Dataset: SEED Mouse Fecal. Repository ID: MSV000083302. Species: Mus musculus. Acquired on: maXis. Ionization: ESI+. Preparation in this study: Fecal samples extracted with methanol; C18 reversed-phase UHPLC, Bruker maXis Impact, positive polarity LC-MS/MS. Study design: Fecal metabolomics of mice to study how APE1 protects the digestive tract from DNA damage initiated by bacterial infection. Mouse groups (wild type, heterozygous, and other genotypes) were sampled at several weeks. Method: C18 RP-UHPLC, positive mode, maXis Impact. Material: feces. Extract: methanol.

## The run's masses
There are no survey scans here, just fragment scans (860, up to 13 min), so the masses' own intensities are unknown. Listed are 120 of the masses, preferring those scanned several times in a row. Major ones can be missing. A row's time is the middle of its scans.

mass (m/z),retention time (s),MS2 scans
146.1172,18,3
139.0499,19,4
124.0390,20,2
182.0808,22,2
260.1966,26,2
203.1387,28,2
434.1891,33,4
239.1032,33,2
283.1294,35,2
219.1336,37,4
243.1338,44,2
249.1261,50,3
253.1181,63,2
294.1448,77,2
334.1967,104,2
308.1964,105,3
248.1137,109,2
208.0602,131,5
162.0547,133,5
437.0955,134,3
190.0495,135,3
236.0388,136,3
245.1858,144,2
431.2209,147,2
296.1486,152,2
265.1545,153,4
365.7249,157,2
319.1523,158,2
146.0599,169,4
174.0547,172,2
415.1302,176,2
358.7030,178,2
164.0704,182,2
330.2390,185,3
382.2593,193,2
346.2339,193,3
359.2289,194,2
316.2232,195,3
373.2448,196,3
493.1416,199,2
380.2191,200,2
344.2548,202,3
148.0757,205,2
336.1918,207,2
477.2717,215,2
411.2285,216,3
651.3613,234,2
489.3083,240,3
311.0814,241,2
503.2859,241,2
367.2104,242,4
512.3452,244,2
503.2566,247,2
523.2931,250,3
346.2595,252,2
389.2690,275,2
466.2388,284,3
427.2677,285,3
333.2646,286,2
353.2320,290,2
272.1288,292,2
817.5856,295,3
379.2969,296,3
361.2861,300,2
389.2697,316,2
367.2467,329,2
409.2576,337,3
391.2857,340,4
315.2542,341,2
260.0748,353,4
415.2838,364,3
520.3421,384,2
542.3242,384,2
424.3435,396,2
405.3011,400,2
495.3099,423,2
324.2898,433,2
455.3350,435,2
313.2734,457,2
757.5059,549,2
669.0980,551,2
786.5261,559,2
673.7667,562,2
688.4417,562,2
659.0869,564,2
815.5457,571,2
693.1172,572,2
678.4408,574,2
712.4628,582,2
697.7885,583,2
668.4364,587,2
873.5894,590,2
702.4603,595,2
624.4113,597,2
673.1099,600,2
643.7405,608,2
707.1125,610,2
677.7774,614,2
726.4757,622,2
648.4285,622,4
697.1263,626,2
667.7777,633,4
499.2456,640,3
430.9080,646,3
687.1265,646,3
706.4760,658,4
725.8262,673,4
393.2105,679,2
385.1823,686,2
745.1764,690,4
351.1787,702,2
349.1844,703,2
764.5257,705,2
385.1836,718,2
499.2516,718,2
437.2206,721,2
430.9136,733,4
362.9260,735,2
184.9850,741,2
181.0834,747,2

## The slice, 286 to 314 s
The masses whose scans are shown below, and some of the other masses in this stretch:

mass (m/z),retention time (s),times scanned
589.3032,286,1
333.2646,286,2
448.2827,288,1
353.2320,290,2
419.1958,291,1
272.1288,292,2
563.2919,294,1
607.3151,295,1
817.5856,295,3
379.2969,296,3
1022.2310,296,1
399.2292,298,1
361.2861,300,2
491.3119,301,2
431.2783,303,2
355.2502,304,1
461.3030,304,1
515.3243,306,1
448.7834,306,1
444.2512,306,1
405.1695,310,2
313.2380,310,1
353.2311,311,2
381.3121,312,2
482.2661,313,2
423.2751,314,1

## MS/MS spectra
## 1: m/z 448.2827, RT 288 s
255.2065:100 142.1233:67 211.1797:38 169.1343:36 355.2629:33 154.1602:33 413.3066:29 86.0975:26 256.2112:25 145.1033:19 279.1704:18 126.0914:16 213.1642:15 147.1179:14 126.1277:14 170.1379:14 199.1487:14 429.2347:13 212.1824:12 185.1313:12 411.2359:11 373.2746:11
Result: Fragments with one fitting formula: 154.1602 C10H20N+, 147.1179 C11H15+, 142.1233 C8H16NO+, 126.1277 C8H16N+, 86.0975 C5H12N+. No confident formula. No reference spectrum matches.

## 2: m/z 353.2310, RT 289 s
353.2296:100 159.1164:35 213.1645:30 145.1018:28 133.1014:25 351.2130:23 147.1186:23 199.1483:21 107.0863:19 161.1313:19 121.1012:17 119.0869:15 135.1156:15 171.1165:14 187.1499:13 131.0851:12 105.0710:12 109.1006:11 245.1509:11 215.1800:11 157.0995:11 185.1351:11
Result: Ion formula C20H33O5+; adduct and structure open. A better scan would help confirm this.
Assigned peaks:
  m/z 105.0710 C8H9+
  m/z 107.0863 C8H11+
  m/z 109.1006 C8H13+
  m/z 119.0869 C9H11+
  m/z 121.1012 C9H13+
  m/z 131.0851 C10H11+
  m/z 133.1014 C10H13+
  m/z 145.1018 C11H13+
  m/z 159.1164 C12H15+
  m/z 171.1165 C13H15+
  m/z 215.1800 C16H23+
  m/z 353.2296 precursor

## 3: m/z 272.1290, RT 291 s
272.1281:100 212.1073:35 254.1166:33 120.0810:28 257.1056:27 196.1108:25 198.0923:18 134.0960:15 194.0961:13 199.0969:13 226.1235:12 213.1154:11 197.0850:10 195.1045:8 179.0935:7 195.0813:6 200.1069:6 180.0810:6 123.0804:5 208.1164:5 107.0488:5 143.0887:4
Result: Ion C16H18NO3+, likely [M+H]+ of C16H17NO3; structure open. A better scan would help confirm this.
Assigned peaks:
  m/z 107.0488 C7H7O+
  m/z 120.0810 C8H10N+
  m/z 123.0804 C8H11O+
  m/z 134.0960 C9H12N+
  m/z 179.0935 C10H13NO2+•
  m/z 180.0810 C13H10N+
  m/z 194.0961 C14H12N+
  m/z 195.0813 C14H11O+
  m/z 195.1045 C14H13N+•
  m/z 196.1108 C14H14N+
  m/z 197.0850 C13H11NO+•
  m/z 198.0923 C13H12NO+
  m/z 200.1069 C13H14NO+
  m/z 212.1073 C14H14NO+
  m/z 213.1154 C14H15NO+•
  m/z 226.1235 C15H16NO+
  m/z 254.1166 C16H16NO2+
  m/z 257.1056 C15H15NO3+•
  m/z 272.1281 precursor

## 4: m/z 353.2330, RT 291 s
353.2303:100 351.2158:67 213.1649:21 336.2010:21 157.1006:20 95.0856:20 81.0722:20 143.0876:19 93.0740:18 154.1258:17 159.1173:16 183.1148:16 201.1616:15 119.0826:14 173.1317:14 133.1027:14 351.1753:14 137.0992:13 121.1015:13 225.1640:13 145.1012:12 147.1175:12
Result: Fragments with one fitting formula: 159.1173 C12H15+, 147.1175 C11H15+, 145.1012 C11H13+, 121.1015 C9H13+, 95.0856 C7H11+. No confident formula. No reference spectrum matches.

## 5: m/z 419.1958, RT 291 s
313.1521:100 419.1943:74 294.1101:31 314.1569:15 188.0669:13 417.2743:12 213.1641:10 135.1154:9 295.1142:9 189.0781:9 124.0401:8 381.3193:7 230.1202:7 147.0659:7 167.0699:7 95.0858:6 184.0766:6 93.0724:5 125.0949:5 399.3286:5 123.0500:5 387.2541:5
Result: Fragments with one fitting formula: 124.0401 C6H6NO2+, 95.0858 C7H11+. No confident formula. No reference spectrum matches.

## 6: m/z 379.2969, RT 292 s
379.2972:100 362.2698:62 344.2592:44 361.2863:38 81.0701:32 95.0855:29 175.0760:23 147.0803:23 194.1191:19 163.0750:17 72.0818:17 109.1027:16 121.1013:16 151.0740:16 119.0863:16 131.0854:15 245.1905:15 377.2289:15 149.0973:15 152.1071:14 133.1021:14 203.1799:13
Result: Ion formula C22H39N2O3+; adduct and structure open. A better scan would help confirm this.
Assigned peaks:
  m/z 72.0818 C4H10N+
  m/z 81.0701 C6H9+
  m/z 95.0855 C7H11+
  m/z 119.0863 C9H11+
  m/z 121.1013 C9H13+
  m/z 131.0854 C10H11+
  m/z 133.1021 C10H13+
  m/z 147.0803 C10H11O+
  m/z 149.0973 C10H13O+
  m/z 152.1071 C9H14NO+
  m/z 163.0750 C10H11O2+
  m/z 175.0760 C11H11O2+
  m/z 194.1191 C11H16NO2+
  m/z 203.1799 C15H23+
  m/z 245.1905 C17H25O+
  m/z 344.2592 C22H34NO2+
  m/z 361.2863 C22H37N2O2+
  m/z 362.2698 C22H36NO3+
  m/z 379.2972 precursor

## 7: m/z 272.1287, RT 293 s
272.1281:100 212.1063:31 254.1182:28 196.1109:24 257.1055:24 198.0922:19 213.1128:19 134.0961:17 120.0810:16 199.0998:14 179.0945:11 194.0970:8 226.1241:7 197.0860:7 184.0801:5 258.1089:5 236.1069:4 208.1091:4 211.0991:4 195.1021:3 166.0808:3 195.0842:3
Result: Ion C16H18NO3+, likely [M+H]+ of C16H17NO3; structure open.
Assigned peaks:
  m/z 120.0810 C8H10N+
  m/z 134.0961 C9H12N+
  m/z 179.0945 C10H13NO2+•
  m/z 194.0970 C14H12N+
  m/z 196.1109 C14H14N+
  m/z 198.0922 C13H12NO+
  m/z 199.0998 C13H13NO+•
  m/z 208.1091 C12H16O3+•
  m/z 211.0991 C14H13NO+•
  m/z 212.1063 C14H14NO+
  m/z 226.1241 C15H16NO+
  m/z 236.1069 C16H14NO+
  m/z 254.1182 C16H16NO2+
  m/z 257.1055 C15H15NO3+•
  m/z 272.1281 precursor

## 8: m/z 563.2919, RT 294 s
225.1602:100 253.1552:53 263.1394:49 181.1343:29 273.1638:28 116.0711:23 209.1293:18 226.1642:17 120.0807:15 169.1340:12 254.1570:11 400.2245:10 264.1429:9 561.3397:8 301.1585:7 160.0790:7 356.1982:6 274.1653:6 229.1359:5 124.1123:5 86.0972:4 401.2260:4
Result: Tentative composition C28H43N4O6S+.
Assigned peaks:
  m/z 86.0972 C5H12N+
  m/z 116.0711 C5H10NO2+
  m/z 120.0807 C8H10N+
  m/z 124.1123 C8H14N+
  m/z 160.0790 C7H14NOS+
  m/z 169.1340 C9H17N2O+
  m/z 181.1343 C10H17N2O+
  m/z 209.1293 C11H17N2O2+
  m/z 225.1602 C12H21N2O2+
  m/z 229.1359 C11H21N2OS+
  m/z 253.1552 C13H21N2O3+
  m/z 263.1394 C14H19N2O3+

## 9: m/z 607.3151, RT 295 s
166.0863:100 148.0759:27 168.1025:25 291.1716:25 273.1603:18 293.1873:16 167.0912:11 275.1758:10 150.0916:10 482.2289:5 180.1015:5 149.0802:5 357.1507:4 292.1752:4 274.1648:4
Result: Tentative composition C33H43N4O7+. Likely class: Tetrapyrroles and derivatives.
Assigned peaks:
  m/z 148.0759 C9H10NO+
  m/z 150.0916 C9H12NO+
  m/z 166.0863 C9H12NO2+
  m/z 168.1025 C9H14NO2+
  m/z 180.1015 C10H14NO2+
  m/z 273.1603 C16H21N2O2+
  m/z 275.1758 C16H23N2O2+
  m/z 291.1716 C16H23N2O3+
  m/z 293.1873 C16H25N2O3+
  m/z 357.1507 C24H21O3+
  m/z 482.2289 C26H32N3O6+

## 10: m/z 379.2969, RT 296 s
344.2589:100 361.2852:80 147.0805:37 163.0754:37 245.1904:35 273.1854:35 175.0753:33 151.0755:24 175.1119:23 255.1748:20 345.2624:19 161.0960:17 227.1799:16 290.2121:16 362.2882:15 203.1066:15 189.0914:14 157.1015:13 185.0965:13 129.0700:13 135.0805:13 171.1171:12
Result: Tentative composition C22H39N2O3+.
Assigned peaks:
  m/z 129.0700 C10H9+
  m/z 135.0805 C9H11O+
  m/z 147.0805 C10H11O+
  m/z 151.0755 C9H11O2+
  m/z 157.1015 C12H13+
  m/z 161.0960 C11H13O+
  m/z 163.0754 C10H11O2+
  m/z 171.1171 C13H15+
  m/z 175.0753 C11H11O2+
  m/z 175.1119 C12H15O+
  m/z 185.0965 C13H13O+
  m/z 189.0914 C12H13O2+
  m/z 203.1066 C13H15O2+
  m/z 245.1904 C17H25O+
  m/z 290.2121 C18H28NO2+
  m/z 344.2589 C22H34NO2+
  m/z 361.2852 C22H37N2O2+

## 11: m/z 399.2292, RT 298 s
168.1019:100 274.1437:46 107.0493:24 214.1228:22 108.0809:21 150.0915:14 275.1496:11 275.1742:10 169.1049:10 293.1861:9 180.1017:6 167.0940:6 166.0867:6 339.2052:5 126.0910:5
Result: Ion C23H31N2O4+, likely [M+H]+ of C23H30N2O4; structure open.
Assigned peaks:
  m/z 107.0493 C7H7O+
  m/z 108.0809 C7H10N+
  m/z 126.0910 C7H12NO+
  m/z 150.0915 C9H12NO+
  m/z 166.0867 C9H12NO2+
  m/z 168.1019 C9H14NO2+
  m/z 180.1017 C10H14NO2+
  m/z 214.1228 C14H16NO+
  m/z 274.1437 C16H20NO3+
  m/z 275.1742 C16H23N2O2+
  m/z 293.1861 C16H25N2O3+
  m/z 339.2052 C21H27N2O2+

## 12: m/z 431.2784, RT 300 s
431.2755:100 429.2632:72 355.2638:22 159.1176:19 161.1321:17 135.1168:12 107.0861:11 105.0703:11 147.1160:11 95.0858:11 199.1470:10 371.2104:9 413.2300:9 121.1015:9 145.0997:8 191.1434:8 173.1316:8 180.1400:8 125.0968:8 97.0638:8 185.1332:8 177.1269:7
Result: Tentative composition C24H40NaO5+.
Assigned peaks:
  m/z 95.0858 C7H11+
  m/z 97.0638 C6H9O+
  m/z 105.0703 C8H9+
  m/z 107.0861 C8H11+
  m/z 121.1015 C9H13+
  m/z 125.0968 C8H13O+
  m/z 135.1168 C10H15+
  m/z 147.1160 C11H15+
  m/z 159.1176 C12H15+
  m/z 161.1321 C12H17+
  m/z 177.1269 C12H17O+
  m/z 185.1332 C14H17+
  m/z 191.1434 C13H19O+
  m/z 431.2755 precursor

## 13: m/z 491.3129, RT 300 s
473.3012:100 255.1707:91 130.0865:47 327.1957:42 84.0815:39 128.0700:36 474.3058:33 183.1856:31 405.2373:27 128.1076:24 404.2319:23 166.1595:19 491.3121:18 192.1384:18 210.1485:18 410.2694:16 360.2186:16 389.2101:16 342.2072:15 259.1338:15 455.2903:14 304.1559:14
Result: Tentative composition C27H43N2O6+. A better scan would help confirm this.
Assigned peaks:
  m/z 84.0815 C5H10N+
  m/z 128.0700 C6H10NO2+
  m/z 128.1076 C7H14NO+
  m/z 130.0865 C6H12NO2+
  m/z 166.1595 C11H20N+
  m/z 183.1856 C11H23N2+
  m/z 192.1384 C12H18NO+
  m/z 210.1485 C12H20NO2+
  m/z 255.1707 C13H23N2O3+
  m/z 259.1338 C16H19O3+
  m/z 304.1559 C17H22NO4+
  m/z 327.1957 C21H27O3+
  m/z 342.2072 C21H28NO3+
  m/z 360.2186 C21H30NO4+
  m/z 389.2101 C21H29N2O5+
  m/z 405.2373 C22H33N2O5+
  m/z 410.2694 C26H36NO3+
  m/z 455.2903 C27H39N2O4+
  m/z 473.3012 C27H41N2O5+
  m/z 491.3121 precursor

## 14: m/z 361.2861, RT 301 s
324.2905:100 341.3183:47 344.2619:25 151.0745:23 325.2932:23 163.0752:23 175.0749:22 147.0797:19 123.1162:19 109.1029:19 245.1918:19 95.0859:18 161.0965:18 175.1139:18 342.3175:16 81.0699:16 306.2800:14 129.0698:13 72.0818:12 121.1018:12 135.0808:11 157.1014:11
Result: Ion formula C22H37N2O2+; adduct and structure open. A better scan would help confirm this.
Assigned peaks:
  m/z 72.0818 C4H10N+
  m/z 81.0699 C6H9+
  m/z 95.0859 C7H11+
  m/z 121.1018 C9H13+
  m/z 123.1162 C9H15+
  m/z 129.0698 C10H9+
  m/z 135.0808 C9H11O+
  m/z 147.0797 C10H11O+
  m/z 151.0745 C9H11O2+
  m/z 157.1014 C12H13+
  m/z 161.0965 C11H13O+
  m/z 163.0752 C10H11O2+
  m/z 175.0749 C11H11O2+
  m/z 245.1918 C17H25O+
  m/z 306.2800 C20H36NO+

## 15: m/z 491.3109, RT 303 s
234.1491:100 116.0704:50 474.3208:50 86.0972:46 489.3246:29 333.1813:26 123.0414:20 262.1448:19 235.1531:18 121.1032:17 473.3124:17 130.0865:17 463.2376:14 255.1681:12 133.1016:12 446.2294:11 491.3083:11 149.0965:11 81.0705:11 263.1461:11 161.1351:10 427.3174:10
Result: Tentative composition C27H43N2O6+. A better scan would help confirm this.
Assigned peaks:
  m/z 81.0705 C6H9+
  m/z 86.0972 C5H12N+
  m/z 116.0704 C5H10NO2+
  m/z 130.0865 C6H12NO2+
  m/z 133.1016 C10H13+
  m/z 149.0965 C10H13O+
  m/z 234.1491 C14H20NO2+
  m/z 262.1448 C15H20NO3+
  m/z 333.1813 C18H25N2O4+
  m/z 491.3083 precursor

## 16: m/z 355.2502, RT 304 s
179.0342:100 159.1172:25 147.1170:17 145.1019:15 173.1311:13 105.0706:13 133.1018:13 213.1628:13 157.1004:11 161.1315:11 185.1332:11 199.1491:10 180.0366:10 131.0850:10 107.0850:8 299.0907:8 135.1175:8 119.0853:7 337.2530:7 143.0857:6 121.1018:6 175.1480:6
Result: Tentative composition C20H35O5+.

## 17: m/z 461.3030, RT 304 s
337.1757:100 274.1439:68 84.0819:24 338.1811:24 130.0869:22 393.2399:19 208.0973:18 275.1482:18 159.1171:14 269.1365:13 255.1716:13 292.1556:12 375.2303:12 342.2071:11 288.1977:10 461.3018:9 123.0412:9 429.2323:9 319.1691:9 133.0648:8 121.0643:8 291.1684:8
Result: Ion C26H41N2O5+, likely [M+H]+ of C26H40N2O5; structure open. A better scan would help confirm this.
Assigned peaks:
  m/z 84.0819 C5H10N+
  m/z 121.0643 C8H9O+
  m/z 123.0412 C2H7N2O4+
  m/z 130.0869 C6H12NO2+
  m/z 133.0648 C9H9O+
  m/z 159.1171 C12H15+
  m/z 208.0973 C11H14NO3+
  m/z 255.1716 C13H23N2O3+
  m/z 269.1365 C14H21O5+
  m/z 274.1439 C16H20NO3+
  m/z 288.1977 C18H26NO2+
  m/z 291.1684 C16H23N2O3+
  m/z 292.1556 C16H22NO4+
  m/z 337.1757 C17H25N2O5+
  m/z 342.2071 C21H28NO3+
  m/z 393.2399 C21H33N2O5+
  m/z 461.3018 precursor

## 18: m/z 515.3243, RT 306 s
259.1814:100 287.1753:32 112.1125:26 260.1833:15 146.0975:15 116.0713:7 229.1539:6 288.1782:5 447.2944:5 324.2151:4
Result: Ion C28H43N4O5+, likely [M+H]+ of C28H42N4O5; structure open. Likely class: Carboxylic acids and derivatives.
Assigned peaks:
  m/z 112.1125 C7H14N+
  m/z 116.0713 C5H10NO2+
  m/z 146.0975 C10H12N+
  m/z 229.1539 C11H21N2O3+
  m/z 259.1814 C16H23N2O+
  m/z 287.1753 C17H23N2O2+
  m/z 447.2944 C24H39N4O4+

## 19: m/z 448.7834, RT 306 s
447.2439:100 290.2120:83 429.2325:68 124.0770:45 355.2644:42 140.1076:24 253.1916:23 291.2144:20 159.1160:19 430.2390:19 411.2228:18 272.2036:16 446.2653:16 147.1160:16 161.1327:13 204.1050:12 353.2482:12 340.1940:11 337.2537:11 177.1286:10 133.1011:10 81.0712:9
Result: Fragments with one fitting formula: 161.1327 C12H17+, 133.1011 C10H13+, 124.0770 C7H10NO+, 81.0712 C6H9+. No confident formula. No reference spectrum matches.

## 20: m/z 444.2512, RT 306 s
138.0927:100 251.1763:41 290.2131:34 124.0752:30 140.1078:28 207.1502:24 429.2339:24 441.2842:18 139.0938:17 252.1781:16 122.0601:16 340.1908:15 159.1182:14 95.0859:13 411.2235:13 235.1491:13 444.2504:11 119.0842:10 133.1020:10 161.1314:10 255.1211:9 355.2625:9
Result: Fragments with one fitting formula: 140.1078 C8H14NO+, 138.0927 C8H12NO+, 133.1020 C10H13+, 95.0859 C7H11+. No confident formula. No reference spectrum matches.

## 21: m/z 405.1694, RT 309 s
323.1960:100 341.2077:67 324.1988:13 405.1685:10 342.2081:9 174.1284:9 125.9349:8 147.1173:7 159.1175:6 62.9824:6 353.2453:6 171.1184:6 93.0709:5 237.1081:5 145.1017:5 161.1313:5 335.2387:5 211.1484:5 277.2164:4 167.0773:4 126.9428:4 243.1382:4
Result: Fragments with one fitting formula: 174.1284 C12H16N+, 159.1175 C12H15+, 147.1173 C11H15+, 93.0709 C7H9+. No confident formula. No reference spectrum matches.

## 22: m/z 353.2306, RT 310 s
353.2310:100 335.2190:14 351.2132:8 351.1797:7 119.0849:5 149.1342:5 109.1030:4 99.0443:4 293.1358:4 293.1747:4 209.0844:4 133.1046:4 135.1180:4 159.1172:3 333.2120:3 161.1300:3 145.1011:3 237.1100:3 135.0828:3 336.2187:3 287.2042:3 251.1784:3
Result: Ion formula C20H33O5+; adduct and structure open. A better scan would help confirm this.

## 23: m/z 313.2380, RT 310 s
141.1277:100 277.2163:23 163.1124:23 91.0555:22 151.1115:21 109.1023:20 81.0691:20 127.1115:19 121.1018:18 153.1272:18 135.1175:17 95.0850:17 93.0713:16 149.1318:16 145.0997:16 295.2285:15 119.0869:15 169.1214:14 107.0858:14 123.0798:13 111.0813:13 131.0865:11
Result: Ion formula C18H33O4+; adduct and structure open.
Assigned peaks:
  m/z 81.0691 C6H9+
  m/z 91.0555 C7H7+
  m/z 95.0850 C7H11+
  m/z 107.0858 C8H11+
  m/z 109.1023 C8H13+
  m/z 111.0813 C7H11O+
  m/z 121.1018 C9H13+
  m/z 123.0798 C8H11O+
  m/z 127.1115 C8H15O+
  m/z 131.0865 C10H11+
  m/z 135.1175 C10H15+
  m/z 141.1277 C9H17O+
  m/z 149.1318 C11H17+
  m/z 151.1115 C10H15O+
  m/z 153.1272 C10H17O+
  m/z 163.1124 C11H15O+
  m/z 169.1214 C10H17O2+
  m/z 277.2163 C18H29O2+
  m/z 295.2285 C18H31O3+

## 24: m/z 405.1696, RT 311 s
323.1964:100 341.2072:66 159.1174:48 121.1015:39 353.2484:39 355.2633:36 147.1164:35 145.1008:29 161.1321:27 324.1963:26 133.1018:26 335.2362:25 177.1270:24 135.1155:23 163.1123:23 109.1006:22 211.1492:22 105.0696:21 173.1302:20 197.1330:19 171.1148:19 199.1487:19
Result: Fragments with one fitting formula: 159.1174 C12H15+, 133.1018 C10H13+, 121.1015 C9H13+, 105.0696 C8H9+. No confident formula. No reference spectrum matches.

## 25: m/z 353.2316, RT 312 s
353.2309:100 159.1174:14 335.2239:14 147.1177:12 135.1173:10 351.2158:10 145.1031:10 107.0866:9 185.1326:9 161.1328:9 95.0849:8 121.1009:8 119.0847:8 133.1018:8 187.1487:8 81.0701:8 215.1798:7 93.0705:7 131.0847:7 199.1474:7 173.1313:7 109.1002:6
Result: Tentative composition C20H33O5+.
Assigned peaks:
  m/z 81.0701 C6H9+
  m/z 93.0705 C7H9+
  m/z 95.0849 C7H11+
  m/z 107.0866 C8H11+
  m/z 109.1002 C8H13+
  m/z 119.0847 C9H11+
  m/z 121.1009 C9H13+
  m/z 131.0847 C10H11+
  m/z 133.1018 C10H13+
  m/z 135.1173 C10H15+
  m/z 147.1177 C11H15+
  m/z 159.1174 C12H15+
  m/z 161.1328 C12H17+
  m/z 185.1326 C14H17+
  m/z 187.1487 C14H19+
  m/z 215.1798 C16H23+
  m/z 335.2239 C20H31O4+
  m/z 353.2309 precursor

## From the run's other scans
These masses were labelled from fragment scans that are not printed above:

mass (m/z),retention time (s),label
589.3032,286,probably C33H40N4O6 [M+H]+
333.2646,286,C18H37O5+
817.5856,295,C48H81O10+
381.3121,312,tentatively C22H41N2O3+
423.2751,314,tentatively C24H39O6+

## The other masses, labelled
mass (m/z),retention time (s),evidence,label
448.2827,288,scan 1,unknown
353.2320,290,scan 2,probably C20H33O5+
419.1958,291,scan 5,unknown
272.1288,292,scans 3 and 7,probably C16H17NO3 [M+H]+
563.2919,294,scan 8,tentatively C28H43N4O6S+
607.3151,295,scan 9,tentatively C33H43N4O7+
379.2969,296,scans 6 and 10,probably C22H39N2O3+
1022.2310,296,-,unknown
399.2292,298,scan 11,probably C23H30N2O4 [M+H]+
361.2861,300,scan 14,probably C22H37N2O2+
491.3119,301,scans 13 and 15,tentatively C27H43N2O6+
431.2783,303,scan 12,tentatively C24H40NaO5+
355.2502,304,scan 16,tentatively C20H35O5+
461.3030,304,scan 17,probably C26H40N2O5 [M+H]+
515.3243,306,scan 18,probably C28H42N4O5 [M+H]+
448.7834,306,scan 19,unknown
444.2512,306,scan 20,unknown
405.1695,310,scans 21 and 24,unknown
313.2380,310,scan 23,C18H33O4+
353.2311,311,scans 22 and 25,probably C20H33O5+
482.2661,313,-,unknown